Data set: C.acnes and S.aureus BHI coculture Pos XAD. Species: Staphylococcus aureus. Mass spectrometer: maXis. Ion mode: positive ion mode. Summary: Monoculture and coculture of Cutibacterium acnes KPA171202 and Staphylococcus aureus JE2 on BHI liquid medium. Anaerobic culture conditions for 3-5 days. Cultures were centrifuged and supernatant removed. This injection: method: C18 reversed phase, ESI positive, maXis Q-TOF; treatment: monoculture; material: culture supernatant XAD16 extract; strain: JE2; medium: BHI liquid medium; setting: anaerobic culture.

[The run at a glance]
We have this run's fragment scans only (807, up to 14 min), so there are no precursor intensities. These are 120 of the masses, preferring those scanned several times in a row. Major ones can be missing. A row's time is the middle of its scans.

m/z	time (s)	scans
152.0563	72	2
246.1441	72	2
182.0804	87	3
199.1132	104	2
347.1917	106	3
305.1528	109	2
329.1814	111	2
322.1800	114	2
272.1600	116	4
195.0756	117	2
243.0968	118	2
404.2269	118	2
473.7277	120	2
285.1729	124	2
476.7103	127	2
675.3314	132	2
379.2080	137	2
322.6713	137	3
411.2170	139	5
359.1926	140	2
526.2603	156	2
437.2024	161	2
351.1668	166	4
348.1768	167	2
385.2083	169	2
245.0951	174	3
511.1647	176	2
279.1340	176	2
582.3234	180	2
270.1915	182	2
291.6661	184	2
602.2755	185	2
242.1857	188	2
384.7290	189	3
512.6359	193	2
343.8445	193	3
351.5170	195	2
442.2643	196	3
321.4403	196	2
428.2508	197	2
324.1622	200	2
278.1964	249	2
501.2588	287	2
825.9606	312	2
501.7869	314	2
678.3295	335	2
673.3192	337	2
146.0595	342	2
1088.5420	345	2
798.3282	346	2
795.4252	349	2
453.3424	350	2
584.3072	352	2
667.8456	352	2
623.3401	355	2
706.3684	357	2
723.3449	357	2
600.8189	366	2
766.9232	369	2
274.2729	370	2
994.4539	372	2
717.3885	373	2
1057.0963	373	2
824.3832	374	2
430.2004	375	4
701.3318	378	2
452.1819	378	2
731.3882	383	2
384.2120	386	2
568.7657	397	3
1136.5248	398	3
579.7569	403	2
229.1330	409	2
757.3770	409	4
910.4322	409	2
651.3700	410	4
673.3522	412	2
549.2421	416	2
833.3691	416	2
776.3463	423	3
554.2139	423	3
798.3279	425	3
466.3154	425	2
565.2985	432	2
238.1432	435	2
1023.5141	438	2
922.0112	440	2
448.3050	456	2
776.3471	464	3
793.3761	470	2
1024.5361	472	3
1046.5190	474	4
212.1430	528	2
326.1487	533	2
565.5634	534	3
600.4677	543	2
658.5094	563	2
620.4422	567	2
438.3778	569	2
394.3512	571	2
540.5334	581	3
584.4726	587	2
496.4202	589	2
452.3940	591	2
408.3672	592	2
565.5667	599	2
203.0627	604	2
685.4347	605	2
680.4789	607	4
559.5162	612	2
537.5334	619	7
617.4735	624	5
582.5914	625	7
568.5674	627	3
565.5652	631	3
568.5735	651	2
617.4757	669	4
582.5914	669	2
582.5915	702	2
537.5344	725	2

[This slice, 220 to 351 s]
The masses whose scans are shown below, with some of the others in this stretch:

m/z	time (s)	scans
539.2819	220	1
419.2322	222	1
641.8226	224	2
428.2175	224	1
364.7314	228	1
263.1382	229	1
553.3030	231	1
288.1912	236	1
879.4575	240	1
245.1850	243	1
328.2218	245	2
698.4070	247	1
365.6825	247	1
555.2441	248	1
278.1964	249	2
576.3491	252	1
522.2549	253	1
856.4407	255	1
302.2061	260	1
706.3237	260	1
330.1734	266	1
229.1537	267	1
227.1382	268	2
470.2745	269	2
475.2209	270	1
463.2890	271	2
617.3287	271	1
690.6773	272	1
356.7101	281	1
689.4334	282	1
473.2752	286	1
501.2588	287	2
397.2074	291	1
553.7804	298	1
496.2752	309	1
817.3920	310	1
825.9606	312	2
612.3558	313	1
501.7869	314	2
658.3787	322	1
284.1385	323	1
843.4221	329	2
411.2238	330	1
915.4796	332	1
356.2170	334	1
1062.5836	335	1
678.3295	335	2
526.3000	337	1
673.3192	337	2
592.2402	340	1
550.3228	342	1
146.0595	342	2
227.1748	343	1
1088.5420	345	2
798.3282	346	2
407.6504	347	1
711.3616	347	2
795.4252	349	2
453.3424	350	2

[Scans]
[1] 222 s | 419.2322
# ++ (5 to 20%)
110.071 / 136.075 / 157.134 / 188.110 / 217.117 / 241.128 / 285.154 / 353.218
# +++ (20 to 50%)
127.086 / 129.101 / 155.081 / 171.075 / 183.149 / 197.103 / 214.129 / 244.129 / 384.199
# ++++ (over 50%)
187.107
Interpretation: By mass alone: 171.075 C7H11N2O3+, 157.134 C8H17N2O+.

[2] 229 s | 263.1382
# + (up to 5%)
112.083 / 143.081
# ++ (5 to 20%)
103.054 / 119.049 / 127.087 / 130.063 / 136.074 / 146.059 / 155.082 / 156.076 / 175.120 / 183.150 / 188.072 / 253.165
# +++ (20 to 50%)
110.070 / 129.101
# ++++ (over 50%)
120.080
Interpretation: Ion C14H19N2O3+, likely [M+H]+ of C14H18N2O3; structure open.
Structure candidates for C14H18N2O3 [M+H]+, most likely first: Prolylyphenylalanine, O=C(O)C(Cc1ccccc1)NC(=O)C1CCCN1: 20%; something else: 80%
Assigned peaks: 103.054: C8H7+; 119.049: C8H7O+; 120.080: C8H10N+; 127.087: C6H11N2O+; 129.101: C6H13N2O+; 143.081: C6H11N2O2+; 146.059: C9H8NO+; 155.082: C7H11N2O2+

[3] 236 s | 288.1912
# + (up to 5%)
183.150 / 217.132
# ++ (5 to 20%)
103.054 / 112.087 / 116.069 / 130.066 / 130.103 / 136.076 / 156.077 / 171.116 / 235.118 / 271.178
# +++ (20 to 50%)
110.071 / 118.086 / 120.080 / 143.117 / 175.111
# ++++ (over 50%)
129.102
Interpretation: Ion C13H26N3O4+, likely [M+H]+ of C13H25N3O4; structure open.
Assigned peaks: 103.054: C8H7+; 110.071: C5H8N3+; 112.087: C5H10N3+; 118.086: C5H12NO2+; 120.080: C8H10N+; 129.102: C6H13N2O+; 130.066: C9H8N+; 136.076: C8H10NO+; 143.117: C7H15N2O+; 156.077: C6H10N3O2+; 175.111: C12H15O+; 217.132: C13H17N2O+

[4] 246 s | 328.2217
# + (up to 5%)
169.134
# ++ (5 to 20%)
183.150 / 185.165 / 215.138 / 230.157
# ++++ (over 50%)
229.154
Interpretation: Ion C16H30N3O4+, likely [M+H]+ of C16H29N3O4; structure open.
Structure candidates for C16H29N3O4 [M+H]+, most likely first: Diprotin B, CC(C)CC(NC(=O)C1CCCN1C(=O)C(N)C(C)C)C(=O)O: 50%; CCC(C)C(NC(=O)C1CCCN1C(=O)C(N)C(C)C)C(=O)O: 31%; something else: 19%
Assigned peaks: 169.134: C9H17N2O+; 185.165: C10H21N2O+; 215.138: C10H19N2O3+; 229.154: C11H21N2O3+ (loss of C5H9NO)

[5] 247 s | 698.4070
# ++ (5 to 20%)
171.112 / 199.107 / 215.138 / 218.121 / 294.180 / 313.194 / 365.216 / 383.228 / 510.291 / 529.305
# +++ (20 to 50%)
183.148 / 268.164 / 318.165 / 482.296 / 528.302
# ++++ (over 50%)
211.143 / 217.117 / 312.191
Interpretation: Ion C32H56N7O10+, likely [M+H]+ of C32H55N7O10; structure open.
Assigned peaks: 171.112: C8H15N2O2+; 183.148: C10H19N2O+; 199.107: C9H15N2O3+; 211.143: C11H19N2O2+; 215.138: C10H19N2O3+; 217.117: C9H17N2O4+; 268.164: C13H22N3O3+; 294.180: C15H24N3O3+; 510.291: C24H40N5O7+

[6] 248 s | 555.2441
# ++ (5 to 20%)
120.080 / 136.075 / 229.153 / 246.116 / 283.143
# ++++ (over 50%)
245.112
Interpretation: Ion C28H35N4O8+, likely [M+H]+ of C28H34N4O8; structure open. Likely class: Polypeptides.
Structure candidates for C28H34N4O8 [M+H]+, most likely first: NC(Cc1ccccc1)C(=O)NC(Cc1ccc(O)cc1)C(=O)N1CCCC1C(=O)NC(CCC(=O)O)C(=O)O (in silico): 20%; NC(Cc1ccc(O)cc1)C(=O)NC(Cc1ccccc1)C(=O)N1CCCC1C(=O)NC(CCC(=O)O)C(=O)O (in silico): 3%; something else: 77%
Assigned peaks: 120.080: C8H10N+; 136.075: C8H10NO+; 229.153: C11H21N2O3+; 245.112: C10H17N2O5+; 283.143: C17H19N2O2+

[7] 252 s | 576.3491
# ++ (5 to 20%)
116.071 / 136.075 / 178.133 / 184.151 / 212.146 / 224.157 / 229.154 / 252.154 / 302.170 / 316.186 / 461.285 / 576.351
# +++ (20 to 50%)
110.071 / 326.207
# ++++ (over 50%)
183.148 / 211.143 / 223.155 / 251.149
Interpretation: Ion C28H46N7O6+, likely [M+H]+ of C28H45N7O6; structure open.
Structure candidates for C28H45N7O6 [M+H]+, most likely first: CC(C)CC(NC(=O)C1CCCN1C(=O)C(CC(C)C)NC(=O)C(N)Cc1cnc[nH]1)C(=O)N1CCCC1C(=O)O: 13%; CCC(C)C(NC(=O)C1CCCN1C(=O)C(NC(=O)C(N)Cc1cnc[nH]1)C(C)CC)C(=O)N1CCCC1C(=O)O (in silico): 4%; CCC(C)C(NC(=O)C(N)Cc1cnc[nH]1)C(=O)N1CCCC1C(=O)NC(CC(C)C)C(=O)N1CCCC1C(=O)O (in silico): 3%; something else: 80%
Assigned peaks: 110.071: C5H8N3+; 116.071: C5H10NO2+; 136.075: C8H10NO+; 178.133: C10H16N3+; 183.148: C10H19N2O+; 211.143: C11H19N2O2+; 229.154: C11H21N2O3+; 461.285: C23H37N6O4+; 576.351: precursor

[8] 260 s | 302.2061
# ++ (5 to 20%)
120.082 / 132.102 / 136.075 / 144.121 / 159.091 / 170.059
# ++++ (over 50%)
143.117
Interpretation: Ion C14H28N3O4+, likely [M+H]+ of C14H27N3O4; structure open.
Assigned peaks: 132.102: C6H14NO2+; 136.075: C8H10NO+; 143.117: C7H15N2O+; 159.091: C10H11N2+

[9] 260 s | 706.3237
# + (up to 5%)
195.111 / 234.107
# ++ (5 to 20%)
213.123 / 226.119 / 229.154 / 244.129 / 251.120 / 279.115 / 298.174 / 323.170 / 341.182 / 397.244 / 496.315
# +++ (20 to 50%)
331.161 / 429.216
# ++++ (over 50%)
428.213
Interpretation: Ion C32H48N7O9S+, likely [M+H]+ of C32H47N7O9S; structure open.
Structure candidates for C32H47N7O9S [M+H]+, most likely first: CSCCC(N)C(=O)NC(Cc1ccccc1)C(=O)N1CCCC1C(=O)N1CCCC1C(=O)NC(CCC(N)=O)C(=O)NC(CO)C(=O)O (in silico): 21%; something else: 79%
Assigned peaks: 195.111: C10H15N2O2+; 213.123: C10H17N2O3+; 226.119: C10H16N3O3+; 229.154: C11H21N2O3+; 234.107: C8H16N3O5+; 251.120: C13H19N2OS+; 298.174: C14H24N3O4+; 331.161: C13H23N4O6+; 341.182: C15H25N4O5+

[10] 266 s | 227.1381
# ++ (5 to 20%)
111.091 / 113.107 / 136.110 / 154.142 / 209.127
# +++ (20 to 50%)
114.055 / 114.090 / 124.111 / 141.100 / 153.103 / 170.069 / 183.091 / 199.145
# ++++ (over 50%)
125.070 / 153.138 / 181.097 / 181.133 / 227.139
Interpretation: Composition C11H19N2O3+; not identified further.
Assigned peaks: 111.091: C6H11N2+; 113.107: C6H13N2+; 114.055: C5H8NO2+; 114.090: C6H12NO+; 124.111: C8H14N+; 125.070: C6H9N2O+; 153.138: C9H17N2+ (loss of C2H2O3); 170.069: C7H10N2O3+•; 181.097: C9H13N2O2+ (loss of C2H6O); 181.133: C10H17N2O+ (loss of CH2O2); 209.127: C11H17N2O2+ (loss of H2O); 227.139: precursor

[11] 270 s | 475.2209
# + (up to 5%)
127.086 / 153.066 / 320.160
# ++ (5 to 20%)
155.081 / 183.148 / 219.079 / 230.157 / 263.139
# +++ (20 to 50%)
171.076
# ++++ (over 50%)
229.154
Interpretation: Ion C20H35N4O7S+, likely [M+H]+ of C20H34N4O7S; structure open.
Structure candidates for C20H34N4O7S [M+H]+, most likely first: CCC(C)C(NC(=O)C1CCCN1C(=O)C(CCSC)NC(=O)C(N)CC(=O)O)C(=O)O (in silico): 12%; CSCCC(NC(=O)C(N)CC(=O)O)C(=O)N1CCCC1C(=O)NC(CC(C)C)C(=O)O (in silico): 4%; something else: 84%
Assigned peaks: 127.086: C6H11N2O+; 153.066: C7H9N2O2+; 155.081: C7H11N2O2+; 171.076: C7H11N2O3+; 183.148: C10H19N2O+; 229.154: C11H21N2O3+; 263.139: C14H19N2O3+; 320.160: C16H22N3O4+

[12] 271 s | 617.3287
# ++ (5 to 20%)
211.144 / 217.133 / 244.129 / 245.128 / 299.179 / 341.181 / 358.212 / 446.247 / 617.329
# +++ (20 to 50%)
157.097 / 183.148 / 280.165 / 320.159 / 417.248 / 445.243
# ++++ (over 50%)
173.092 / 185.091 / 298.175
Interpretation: Composition C30H45N6O8+; not identified further. Likely class: Polypeptides.
Assigned peaks: 157.097: C7H13N2O2+; 173.092: C7H13N2O3+; 183.148: C10H19N2O+; 185.091: C8H13N2O3+; 211.144: C11H19N2O2+; 217.133: C13H17N2O+; 244.129: C10H18N3O4+; 245.128: C14H17N2O2+; 280.165: C14H22N3O3+; 298.175: C14H24N3O4+; 320.159: C16H22N3O4+; 341.181: C15H25N4O5+; 358.212: C20H28N3O3+; 445.243: C23H33N4O5+; 617.329: precursor

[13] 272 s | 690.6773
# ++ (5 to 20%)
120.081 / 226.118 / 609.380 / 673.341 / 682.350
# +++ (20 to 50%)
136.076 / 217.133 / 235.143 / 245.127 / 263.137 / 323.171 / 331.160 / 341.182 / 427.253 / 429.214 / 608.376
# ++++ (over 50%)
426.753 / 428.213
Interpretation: By mass alone: 136.076 C8H10NO+, 120.081 C8H10N+. Possible markers: 136.076 (tyrosine immonium), 120.081 (phenylalanine immonium).

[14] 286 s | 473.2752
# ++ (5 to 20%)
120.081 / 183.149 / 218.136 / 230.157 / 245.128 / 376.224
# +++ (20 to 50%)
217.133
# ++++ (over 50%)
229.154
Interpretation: Ion C25H37N4O5+, likely [M+H]+ of C25H36N4O5; structure open.
Structure candidates for C25H36N4O5 [M+H]+, most likely first: CCC(C)C(NC(=O)C1CCCN1C(=O)C(Cc1ccccc1)NC(=O)C1CCCN1)C(=O)O (in silico): 19%; CC(C)CC(NC(=O)C1CCCN1C(=O)C(Cc1ccccc1)NC(=O)C1CCCN1)C(=O)O (in silico): 3%; something else: 78%
Assigned peaks: 120.081: C8H10N+; 183.149: C10H19N2O+; 217.133: C13H17N2O+; 229.154: C11H21N2O3+; 245.128: C14H17N2O2+

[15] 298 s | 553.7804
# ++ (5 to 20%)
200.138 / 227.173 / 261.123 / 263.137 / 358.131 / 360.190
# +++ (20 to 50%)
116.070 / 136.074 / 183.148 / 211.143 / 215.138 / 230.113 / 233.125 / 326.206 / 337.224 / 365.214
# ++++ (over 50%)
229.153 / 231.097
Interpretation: By mass alone: 116.070 C5H10NO2+.

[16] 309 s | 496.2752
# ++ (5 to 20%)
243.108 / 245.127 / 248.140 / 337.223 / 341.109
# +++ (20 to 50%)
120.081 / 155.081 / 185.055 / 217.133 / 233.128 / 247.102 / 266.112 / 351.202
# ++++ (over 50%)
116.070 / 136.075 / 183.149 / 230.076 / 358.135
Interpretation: Ion C23H38N5O7+, likely [M+H]+ of C23H37N5O7; structure open. Likely class: Polypeptides.
Structure candidates for C23H37N5O7 [M+H]+, most likely first: CCC(C)C(NC(=O)C1CCCN1C(=O)CNC(=O)C1CCC(=O)N1)C(=O)NC(C(=O)O)C(C)C (in silico): 8%; CC(C)CC(NC(=O)C1CCCN1C(=O)CNC(=O)C1CCC(=O)N1)C(=O)NC(C(=O)O)C(C)C (in silico): 5%; something else: 87%
Assigned peaks: 116.070: C5H10NO2+; 120.081: C8H10N+; 136.075: C8H10NO+; 155.081: C7H11N2O2+; 183.149: C10H19N2O+; 185.055: C7H9N2O4+; 217.133: C13H17N2O+; 230.076: C8H12N3O5+; 233.128: C13H17N2O2+; 243.108: C9H15N4O4+; 245.127: C14H17N2O2+; 247.102: C8H15N4O5+; 266.112: C12H16N3O4+; 337.223: C17H29N4O3+; 341.109: C13H17N4O7+; 351.202: C17H27N4O4+; 358.135: C13H20N5O7+

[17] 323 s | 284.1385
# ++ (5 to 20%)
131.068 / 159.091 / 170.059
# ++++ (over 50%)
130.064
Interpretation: C16H17N3O2, seen as [M+H]+. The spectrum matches cyclo(L-Trp-L-Pro), O=C1NC(Cc2c[nH]c3ccccc23)C(=O)N2CCCC12 (MSI level 2).
Assigned peaks: 130.064: C9H8N+ indolylmethyl (quinolinium); 159.091: C10H11N2+ tryptophan immonium; 170.059: C11H8NO+

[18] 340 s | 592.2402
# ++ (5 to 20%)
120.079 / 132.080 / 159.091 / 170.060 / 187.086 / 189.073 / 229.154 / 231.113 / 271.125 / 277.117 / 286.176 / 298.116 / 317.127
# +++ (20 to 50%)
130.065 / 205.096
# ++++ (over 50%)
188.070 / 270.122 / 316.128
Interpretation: Ion formula probably C30H34N5O8+.
Structure candidates, most likely first: O=C(O)CCC(NC(=O)C(Cc1c[nH]c2ccccc12)NC(=O)C1CCC(=O)N1)C(=O)NC(Cc1ccccc1)C(=O)O as [M+H]+ (in silico): 6%; NC(CCC(=O)O)C(=O)NC(Cc1c[nH]c2ccccc12)C(=O)NC(CCC(=O)O)C(=O)NC(Cc1ccccc1)C(=O)O as [M+H-H2O]+ (in silico): 4%; something else: 90%
Assigned peaks: 130.065: C9H8N+; 132.080: C9H10N+; 159.091: C10H11N2+; 170.060: C11H8NO+; 187.086: C11H11N2O+; 188.070: C11H10NO2+; 205.096: C11H13N2O2+; 229.154: C11H21N2O3+; 231.113: C13H15N2O2+; 270.122: C15H16N3O2+; 277.117: C14H17N2O4+; 286.176: C13H24N3O4+; 298.116: C16H16N3O3+; 316.128: C16H18N3O4+; 317.127: C20H17N2O2+

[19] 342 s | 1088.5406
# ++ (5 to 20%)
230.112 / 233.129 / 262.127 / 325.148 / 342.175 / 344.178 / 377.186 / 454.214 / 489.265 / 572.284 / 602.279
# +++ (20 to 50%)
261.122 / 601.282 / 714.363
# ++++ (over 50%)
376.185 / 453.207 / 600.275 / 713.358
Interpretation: Ion formula probably C53H74N11O14+.
Assigned peaks: 233.129: C13H17N2O2+; 261.122: C14H17N2O3+

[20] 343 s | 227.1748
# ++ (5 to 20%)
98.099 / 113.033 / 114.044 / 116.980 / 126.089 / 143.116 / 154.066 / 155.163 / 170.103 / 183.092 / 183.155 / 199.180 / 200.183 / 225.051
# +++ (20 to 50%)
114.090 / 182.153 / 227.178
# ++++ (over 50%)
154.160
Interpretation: Ion formula probably C12H23N2O2+. The call may need more than this one scan.

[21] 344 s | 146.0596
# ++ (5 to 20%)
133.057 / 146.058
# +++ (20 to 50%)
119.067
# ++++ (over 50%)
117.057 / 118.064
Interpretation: Composition C9H8NO+; not identified further.
Assigned peaks: 117.057: C8H7N+•; 118.064: C8H8N+ (loss of CO); 146.058: precursor

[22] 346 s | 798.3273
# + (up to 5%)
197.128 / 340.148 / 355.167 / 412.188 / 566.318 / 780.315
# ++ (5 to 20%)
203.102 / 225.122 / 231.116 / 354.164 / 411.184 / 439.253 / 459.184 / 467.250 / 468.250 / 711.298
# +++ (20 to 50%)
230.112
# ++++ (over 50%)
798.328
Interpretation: Ion C35H49N7NaO13+, likely [M+Na]+ of C35H49N7O13; structure open. Likely class: Polypeptides. Another ion of the same compound would help confirm this.
Assigned peaks: 225.122: C11H17N2O3+; 780.315: C35H47N7NaO12+ (loss of H2O); 798.328: precursor

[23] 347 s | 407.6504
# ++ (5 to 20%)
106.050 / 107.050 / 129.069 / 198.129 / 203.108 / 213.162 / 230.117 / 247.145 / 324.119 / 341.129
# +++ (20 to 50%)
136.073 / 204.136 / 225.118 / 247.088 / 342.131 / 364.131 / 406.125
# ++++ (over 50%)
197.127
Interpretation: By mass alone: 107.050 C7H7O+, 106.050 C3H8NO3+.

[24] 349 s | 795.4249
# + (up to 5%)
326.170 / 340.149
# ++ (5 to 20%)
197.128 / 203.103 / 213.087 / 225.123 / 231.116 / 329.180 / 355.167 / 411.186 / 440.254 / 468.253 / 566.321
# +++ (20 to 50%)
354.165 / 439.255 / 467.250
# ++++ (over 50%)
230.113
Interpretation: Ion C36H59N8O12+, likely [M+H]+ of C36H58N8O12; structure open.
Structure candidates for C36H58N8O12 [M+H]+, most likely first: CCC(C)C(NC(=O)C(CCC(=O)O)NC(=O)C(CC(C)C)NC(=O)C1CCC(=O)N1)C(=O)NC(C(=O)N1CCCC1C(=O)NC(CC(N)=O)C(=O)O)C(C)C (in silico): 8%; CCC(C)C(NC(=O)C1CCC(=O)N1)C(=O)NC(CCC(=O)O)C(=O)NC(C(=O)NC(C(=O)N1CCCC1C(=O)NC(CC(N)=O)C(=O)O)C(C)C)C(C)CC (in silico): 3%; something else: 89%
Assigned peaks: 197.128: C10H17N2O2+; 225.123: C11H17N2O3+; 440.254: C25H34N3O4+; 566.321: C32H44N3O6+

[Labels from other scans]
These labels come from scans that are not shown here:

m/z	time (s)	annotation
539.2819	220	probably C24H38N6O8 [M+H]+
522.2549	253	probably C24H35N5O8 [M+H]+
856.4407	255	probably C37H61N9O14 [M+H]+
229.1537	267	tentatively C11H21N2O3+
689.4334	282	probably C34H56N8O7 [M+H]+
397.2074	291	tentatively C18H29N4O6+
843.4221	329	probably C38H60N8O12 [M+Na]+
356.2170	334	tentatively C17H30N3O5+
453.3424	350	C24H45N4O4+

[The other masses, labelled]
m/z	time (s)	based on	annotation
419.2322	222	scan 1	unlabelled
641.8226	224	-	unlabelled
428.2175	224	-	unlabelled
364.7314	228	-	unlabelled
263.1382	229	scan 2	probably C14H18N2O3 [M+H]+
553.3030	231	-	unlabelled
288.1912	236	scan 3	probably C13H25N3O4 [M+H]+
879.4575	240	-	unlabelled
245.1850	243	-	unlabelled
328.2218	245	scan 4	probably C16H29N3O4 [M+H]+
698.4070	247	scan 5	probably C32H55N7O10 [M+H]+
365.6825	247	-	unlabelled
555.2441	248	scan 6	probably C28H34N4O8 [M+H]+
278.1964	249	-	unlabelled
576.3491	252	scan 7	probably C28H45N7O6 [M+H]+
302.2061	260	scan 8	probably C14H27N3O4 [M+H]+
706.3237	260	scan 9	probably C32H47N7O9S [M+H]+
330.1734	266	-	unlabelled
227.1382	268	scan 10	C11H19N2O3+
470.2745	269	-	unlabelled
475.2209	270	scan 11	probably C20H34N4O7S [M+H]+
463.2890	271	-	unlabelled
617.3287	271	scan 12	C30H45N6O8+
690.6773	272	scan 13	unlabelled
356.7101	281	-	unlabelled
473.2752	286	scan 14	probably C25H36N4O5 [M+H]+
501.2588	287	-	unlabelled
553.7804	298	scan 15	unlabelled
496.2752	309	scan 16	probably C23H37N5O7 [M+H]+
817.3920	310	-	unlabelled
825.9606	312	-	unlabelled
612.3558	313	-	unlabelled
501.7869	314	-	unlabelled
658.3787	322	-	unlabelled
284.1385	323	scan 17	putatively cyclo(L-Trp-L-Pro), C16H17N3O2 [M+H]+
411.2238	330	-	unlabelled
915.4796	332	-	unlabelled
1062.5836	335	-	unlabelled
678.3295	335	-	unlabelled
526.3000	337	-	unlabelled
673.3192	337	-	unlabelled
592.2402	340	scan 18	tentatively C30H34N5O8+
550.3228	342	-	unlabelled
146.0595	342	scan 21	C9H8NO+
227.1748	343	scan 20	tentatively C12H23N2O2+
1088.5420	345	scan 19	tentatively C53H74N11O14+
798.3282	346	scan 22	probably C35H49N7O13 [M+Na]+
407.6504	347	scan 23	unlabelled
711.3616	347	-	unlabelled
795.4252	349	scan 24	probably C36H58N8O12 [M+H]+